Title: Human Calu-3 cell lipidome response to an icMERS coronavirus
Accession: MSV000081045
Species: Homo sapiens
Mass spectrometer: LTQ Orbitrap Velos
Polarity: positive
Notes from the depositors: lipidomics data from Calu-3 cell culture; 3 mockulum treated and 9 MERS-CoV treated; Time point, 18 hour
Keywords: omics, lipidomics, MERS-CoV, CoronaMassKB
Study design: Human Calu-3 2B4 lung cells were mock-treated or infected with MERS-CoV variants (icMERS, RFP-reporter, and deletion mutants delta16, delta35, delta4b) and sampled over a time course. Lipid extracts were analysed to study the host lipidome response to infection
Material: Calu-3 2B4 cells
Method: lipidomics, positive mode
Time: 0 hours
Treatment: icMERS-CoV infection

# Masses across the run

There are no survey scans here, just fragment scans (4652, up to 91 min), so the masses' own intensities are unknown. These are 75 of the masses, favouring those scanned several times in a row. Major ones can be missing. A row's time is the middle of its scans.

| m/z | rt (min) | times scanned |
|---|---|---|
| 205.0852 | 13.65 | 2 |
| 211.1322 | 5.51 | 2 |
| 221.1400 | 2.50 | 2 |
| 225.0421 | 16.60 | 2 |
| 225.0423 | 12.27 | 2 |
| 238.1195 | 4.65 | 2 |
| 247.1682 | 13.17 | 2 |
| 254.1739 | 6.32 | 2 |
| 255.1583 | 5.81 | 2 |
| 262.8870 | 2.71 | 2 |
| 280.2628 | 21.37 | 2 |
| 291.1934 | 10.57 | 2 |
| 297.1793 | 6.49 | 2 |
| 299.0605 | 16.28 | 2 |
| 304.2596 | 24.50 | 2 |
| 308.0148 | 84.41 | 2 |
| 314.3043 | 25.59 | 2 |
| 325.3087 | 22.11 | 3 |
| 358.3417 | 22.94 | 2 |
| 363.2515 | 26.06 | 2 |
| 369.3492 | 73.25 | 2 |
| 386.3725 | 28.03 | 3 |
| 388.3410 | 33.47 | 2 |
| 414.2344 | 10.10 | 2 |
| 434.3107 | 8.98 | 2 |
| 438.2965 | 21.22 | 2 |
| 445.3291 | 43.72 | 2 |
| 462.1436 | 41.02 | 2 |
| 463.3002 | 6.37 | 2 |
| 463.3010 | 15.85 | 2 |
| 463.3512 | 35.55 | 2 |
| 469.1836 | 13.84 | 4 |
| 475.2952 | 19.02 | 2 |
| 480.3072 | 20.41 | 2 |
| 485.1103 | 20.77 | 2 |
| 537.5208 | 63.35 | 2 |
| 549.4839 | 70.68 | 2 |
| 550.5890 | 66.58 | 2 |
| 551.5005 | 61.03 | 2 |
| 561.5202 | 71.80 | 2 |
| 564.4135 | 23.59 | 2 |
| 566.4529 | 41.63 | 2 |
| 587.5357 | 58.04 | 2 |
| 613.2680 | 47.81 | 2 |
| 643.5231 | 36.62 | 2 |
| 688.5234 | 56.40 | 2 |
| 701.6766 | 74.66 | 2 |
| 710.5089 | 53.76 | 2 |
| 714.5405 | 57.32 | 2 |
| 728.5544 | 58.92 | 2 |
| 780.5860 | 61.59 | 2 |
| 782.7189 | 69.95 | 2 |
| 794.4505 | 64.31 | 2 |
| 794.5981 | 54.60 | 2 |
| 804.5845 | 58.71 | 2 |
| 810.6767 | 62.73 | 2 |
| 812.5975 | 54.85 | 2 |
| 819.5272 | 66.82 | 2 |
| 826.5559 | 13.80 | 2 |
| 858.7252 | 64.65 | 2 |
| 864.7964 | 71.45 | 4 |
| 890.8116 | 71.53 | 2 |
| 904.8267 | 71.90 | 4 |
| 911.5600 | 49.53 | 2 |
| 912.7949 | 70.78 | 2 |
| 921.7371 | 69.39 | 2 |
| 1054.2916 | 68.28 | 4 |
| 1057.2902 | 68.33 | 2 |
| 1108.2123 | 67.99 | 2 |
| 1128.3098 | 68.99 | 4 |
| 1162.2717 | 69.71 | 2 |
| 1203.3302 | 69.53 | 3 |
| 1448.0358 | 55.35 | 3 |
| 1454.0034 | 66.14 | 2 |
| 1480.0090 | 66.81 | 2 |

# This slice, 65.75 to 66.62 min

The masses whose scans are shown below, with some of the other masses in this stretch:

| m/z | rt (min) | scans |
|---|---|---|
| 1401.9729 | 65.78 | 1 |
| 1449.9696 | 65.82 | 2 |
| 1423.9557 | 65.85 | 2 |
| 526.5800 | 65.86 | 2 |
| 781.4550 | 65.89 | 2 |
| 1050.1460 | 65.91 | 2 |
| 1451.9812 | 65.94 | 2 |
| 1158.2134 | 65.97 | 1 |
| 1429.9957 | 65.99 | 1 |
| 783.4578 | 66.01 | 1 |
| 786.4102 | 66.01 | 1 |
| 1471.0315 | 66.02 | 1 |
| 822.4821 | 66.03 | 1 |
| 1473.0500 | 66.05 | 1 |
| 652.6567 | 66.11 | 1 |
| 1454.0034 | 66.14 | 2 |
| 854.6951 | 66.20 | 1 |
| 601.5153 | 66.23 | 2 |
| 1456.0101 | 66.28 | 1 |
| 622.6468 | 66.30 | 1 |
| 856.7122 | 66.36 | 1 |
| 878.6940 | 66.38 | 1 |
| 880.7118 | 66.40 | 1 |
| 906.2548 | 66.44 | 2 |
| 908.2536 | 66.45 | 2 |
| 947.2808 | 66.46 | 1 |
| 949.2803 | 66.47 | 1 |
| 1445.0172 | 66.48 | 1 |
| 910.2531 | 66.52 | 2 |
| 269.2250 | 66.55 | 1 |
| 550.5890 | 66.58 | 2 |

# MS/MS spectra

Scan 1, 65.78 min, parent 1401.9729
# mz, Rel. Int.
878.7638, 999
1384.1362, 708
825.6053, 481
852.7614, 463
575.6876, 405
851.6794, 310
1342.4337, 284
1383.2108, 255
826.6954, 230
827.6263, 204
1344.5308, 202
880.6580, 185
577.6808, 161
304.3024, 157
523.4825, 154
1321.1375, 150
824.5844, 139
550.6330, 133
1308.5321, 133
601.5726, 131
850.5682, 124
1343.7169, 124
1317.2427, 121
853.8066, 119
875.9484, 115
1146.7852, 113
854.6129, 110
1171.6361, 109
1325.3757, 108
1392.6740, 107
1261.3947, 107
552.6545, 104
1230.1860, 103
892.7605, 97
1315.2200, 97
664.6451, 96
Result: Tentative composition C77H143O17P2+. Another ion of the same compound would help confirm this. Some main peaks are unassigned, so the spectrum may be mixed.

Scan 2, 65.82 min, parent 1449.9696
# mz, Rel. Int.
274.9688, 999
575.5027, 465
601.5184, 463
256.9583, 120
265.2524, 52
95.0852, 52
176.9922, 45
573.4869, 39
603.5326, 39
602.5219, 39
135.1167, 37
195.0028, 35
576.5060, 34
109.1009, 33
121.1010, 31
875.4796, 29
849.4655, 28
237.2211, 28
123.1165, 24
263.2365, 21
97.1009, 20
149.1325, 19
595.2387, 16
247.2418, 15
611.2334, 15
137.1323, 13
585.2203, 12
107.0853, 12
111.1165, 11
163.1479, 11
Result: Tentative composition C79H144NaO17P2+.
Peak formulas, by exact mass: 274.9688 C3H10NaO9P2+; 265.2524 C18H33O+; 256.9583 C3H8NaO8P2+; 176.9922 C3H7NaO5P+; 95.0852 C7H11+

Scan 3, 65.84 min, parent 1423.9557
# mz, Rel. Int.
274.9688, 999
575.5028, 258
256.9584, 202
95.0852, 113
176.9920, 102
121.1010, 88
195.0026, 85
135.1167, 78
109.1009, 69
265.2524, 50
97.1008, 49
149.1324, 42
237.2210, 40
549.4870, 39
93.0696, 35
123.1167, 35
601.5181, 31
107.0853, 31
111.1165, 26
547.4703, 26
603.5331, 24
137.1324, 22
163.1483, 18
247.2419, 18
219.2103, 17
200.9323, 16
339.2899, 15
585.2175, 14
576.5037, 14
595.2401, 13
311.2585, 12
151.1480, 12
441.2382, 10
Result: Tentatively the lipid CL 68:4 (C77H142O17P2, [M+Na]+).
Peak formulas, by exact mass: 274.9688 C3H10NaO9P2+; 265.2524 C18H33O+; 256.9584 C3H8NaO8P2+; 195.0026 C3H9NaO6P+; 176.9920 C3H7NaO5P+; 149.1324 C11H17+; 135.1167 C10H15+; 121.1010 C9H13+; 109.1009 C8H13+; 97.1008 C7H13+; 95.0852 C7H11+

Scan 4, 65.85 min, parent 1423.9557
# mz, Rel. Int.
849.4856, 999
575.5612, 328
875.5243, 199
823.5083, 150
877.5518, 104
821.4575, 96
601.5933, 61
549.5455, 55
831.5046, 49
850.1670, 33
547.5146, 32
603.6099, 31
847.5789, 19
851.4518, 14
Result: Tentative composition C77H142NaO17P2+. This scan alone may not settle the call. Some main peaks are unassigned, so the spectrum may be mixed.

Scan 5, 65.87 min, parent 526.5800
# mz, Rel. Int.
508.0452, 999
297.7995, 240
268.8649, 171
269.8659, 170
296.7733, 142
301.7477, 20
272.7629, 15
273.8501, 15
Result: Reads as inorganic or metal-containing ion.

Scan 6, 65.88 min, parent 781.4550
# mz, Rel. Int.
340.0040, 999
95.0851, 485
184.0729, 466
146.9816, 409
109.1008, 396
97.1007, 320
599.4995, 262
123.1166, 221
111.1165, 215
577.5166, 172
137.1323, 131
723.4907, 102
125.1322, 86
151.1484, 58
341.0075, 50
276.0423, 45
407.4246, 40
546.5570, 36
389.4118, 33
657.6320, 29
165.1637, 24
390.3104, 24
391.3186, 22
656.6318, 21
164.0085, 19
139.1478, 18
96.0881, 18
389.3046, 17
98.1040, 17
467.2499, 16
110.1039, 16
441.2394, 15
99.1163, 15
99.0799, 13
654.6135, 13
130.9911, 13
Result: Fragments with one fitting formula: 151.1484 C11H19+, 137.1323 C10H17+, 125.1322 C9H17+, 123.1166 C9H15+, 111.1165 C8H15+, 109.1008 C8H13+, 97.1007 C7H13+, 95.0851 C7H11+. No confident formula. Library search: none.

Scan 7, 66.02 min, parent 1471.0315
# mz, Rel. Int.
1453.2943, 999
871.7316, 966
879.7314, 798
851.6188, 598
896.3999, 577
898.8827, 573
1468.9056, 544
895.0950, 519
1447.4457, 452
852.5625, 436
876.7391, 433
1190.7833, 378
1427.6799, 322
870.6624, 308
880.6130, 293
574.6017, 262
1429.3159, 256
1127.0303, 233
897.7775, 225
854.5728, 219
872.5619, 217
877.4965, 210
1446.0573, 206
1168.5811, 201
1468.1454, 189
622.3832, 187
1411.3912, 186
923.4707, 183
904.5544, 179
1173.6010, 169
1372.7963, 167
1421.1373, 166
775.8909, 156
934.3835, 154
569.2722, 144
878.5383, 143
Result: Tentative composition C81H150NO17P2+. Some main peaks are unassigned, so the spectrum may be mixed.

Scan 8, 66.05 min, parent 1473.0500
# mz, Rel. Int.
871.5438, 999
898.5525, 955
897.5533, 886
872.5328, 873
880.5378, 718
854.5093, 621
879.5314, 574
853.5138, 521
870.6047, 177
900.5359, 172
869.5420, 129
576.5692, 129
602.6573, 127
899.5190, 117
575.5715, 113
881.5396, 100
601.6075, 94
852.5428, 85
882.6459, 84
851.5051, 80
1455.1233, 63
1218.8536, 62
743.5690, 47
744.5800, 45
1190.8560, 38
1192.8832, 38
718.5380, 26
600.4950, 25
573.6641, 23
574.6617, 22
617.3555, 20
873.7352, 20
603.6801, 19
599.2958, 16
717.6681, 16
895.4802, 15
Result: Tentative composition C81H152NO17P2+. This scan alone may not settle the call. Some main peaks are unassigned, so the spectrum may be mixed.

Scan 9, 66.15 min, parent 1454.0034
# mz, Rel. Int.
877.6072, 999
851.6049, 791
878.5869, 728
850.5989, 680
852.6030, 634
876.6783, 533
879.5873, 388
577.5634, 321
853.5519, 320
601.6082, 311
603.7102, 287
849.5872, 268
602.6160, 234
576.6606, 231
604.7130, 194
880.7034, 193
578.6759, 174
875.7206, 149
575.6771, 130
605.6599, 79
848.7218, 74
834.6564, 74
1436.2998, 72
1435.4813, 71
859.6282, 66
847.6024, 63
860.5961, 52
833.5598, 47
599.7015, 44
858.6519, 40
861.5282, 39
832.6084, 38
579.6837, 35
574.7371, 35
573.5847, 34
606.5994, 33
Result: Tentative composition C81H147O17P2+. Another ion of the same compound would help confirm this. Some main peaks are unassigned, so the spectrum may be mixed.

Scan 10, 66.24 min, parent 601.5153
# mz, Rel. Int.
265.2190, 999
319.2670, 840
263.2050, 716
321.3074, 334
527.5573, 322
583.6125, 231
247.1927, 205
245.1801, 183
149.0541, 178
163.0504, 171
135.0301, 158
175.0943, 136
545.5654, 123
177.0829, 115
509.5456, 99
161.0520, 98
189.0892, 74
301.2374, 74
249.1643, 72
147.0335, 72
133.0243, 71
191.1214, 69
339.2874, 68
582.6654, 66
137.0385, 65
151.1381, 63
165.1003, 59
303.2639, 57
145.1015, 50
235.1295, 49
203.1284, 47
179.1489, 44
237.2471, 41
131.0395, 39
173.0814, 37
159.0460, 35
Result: Tentative composition C39H69O4+. This scan alone may not settle the call.

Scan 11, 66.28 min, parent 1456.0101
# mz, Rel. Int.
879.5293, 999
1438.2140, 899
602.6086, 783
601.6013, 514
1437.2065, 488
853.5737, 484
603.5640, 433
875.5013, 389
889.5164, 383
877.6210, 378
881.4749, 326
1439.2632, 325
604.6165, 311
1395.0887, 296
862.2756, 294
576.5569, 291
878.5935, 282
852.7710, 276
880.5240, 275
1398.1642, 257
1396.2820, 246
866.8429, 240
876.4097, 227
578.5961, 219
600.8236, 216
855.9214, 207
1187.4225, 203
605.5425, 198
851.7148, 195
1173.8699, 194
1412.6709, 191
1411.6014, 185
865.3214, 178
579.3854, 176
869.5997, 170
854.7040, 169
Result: Tentative composition C81H149O17P2+. Another ion of the same compound would help confirm this. Some main peaks are unassigned, so the spectrum may be mixed.

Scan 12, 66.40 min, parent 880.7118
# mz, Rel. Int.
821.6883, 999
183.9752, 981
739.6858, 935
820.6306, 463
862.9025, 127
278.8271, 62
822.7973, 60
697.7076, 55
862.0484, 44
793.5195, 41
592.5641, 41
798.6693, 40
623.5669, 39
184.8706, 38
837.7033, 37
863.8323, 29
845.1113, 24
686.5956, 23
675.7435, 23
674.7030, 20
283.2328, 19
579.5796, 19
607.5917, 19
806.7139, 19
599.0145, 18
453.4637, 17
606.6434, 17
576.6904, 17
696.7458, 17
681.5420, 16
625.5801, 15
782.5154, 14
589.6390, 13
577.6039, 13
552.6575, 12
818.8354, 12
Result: Tentative composition C52H99NO7P+.

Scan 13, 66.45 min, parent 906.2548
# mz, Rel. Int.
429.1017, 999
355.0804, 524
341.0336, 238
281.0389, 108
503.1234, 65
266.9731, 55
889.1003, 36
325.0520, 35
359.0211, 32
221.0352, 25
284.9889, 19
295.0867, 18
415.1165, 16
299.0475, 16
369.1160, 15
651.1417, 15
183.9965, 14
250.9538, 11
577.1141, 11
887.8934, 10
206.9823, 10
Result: Reads as siloxane background ion. This scan alone may not settle the call.

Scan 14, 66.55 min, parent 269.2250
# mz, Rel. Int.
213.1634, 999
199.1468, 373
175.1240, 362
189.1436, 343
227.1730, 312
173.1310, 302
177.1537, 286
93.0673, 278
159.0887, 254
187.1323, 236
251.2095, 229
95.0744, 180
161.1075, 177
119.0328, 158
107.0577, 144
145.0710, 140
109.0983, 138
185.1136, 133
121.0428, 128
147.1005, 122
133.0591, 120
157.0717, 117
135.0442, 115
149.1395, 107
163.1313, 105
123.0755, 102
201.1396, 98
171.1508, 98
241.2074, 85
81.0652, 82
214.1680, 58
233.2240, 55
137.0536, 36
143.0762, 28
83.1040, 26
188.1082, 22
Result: Tentative composition C20H29+. Some main peaks are unassigned, so the spectrum may be mixed.

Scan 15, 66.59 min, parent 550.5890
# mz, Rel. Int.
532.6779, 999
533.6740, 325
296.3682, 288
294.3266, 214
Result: Tentative composition C37H76NO+.

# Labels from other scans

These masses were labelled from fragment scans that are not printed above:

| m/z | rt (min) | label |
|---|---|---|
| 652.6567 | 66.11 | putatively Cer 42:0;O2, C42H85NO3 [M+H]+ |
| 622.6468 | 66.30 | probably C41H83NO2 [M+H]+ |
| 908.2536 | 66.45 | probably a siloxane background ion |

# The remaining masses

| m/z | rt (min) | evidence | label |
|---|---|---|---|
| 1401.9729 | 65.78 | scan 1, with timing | probably [M+H]+ of the molecule that gives 1423.9557 (tentatively CL 68:4) |
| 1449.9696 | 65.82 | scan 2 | tentatively C79H144NaO17P2+ |
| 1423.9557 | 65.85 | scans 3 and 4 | tentatively CL 68:4, C77H142O17P2 [M+Na]+ |
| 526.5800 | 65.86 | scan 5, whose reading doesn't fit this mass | unlabelled |
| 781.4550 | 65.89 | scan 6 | unlabelled |
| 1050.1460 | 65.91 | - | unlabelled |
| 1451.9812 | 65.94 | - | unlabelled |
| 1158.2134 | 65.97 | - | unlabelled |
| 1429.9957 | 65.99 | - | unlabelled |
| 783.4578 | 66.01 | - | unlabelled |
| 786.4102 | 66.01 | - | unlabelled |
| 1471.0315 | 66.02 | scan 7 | tentatively C81H150NO17P2+ (the spectrum may be mixed) |
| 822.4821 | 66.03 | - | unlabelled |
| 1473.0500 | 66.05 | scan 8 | tentatively C81H152NO17P2+ (the spectrum may be mixed) |
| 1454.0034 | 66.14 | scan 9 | tentatively C81H147O17P2+ (the spectrum may be mixed) |
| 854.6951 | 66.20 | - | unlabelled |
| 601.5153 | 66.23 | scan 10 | tentatively C39H69O4+ |
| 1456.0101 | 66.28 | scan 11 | tentatively C81H149O17P2+ (the spectrum may be mixed) |
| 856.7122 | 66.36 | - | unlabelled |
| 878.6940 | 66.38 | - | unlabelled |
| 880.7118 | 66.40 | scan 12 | tentatively C52H99NO7P+ |
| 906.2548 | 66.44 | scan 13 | probably a siloxane background ion |
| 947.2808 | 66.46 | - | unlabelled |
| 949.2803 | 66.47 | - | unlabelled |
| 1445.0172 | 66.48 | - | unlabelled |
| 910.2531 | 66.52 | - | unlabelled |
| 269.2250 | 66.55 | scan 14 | tentatively C20H29+ (the spectrum may be mixed) |
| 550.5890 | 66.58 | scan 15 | tentatively C37H76NO+ |

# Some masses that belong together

- At 65.85 min, 2 masses probably come from one molecule, tentatively CL 68:4 (C77H142O17P2): 1423.9557 [M+Na]+ and 1401.9729 [M+H]+.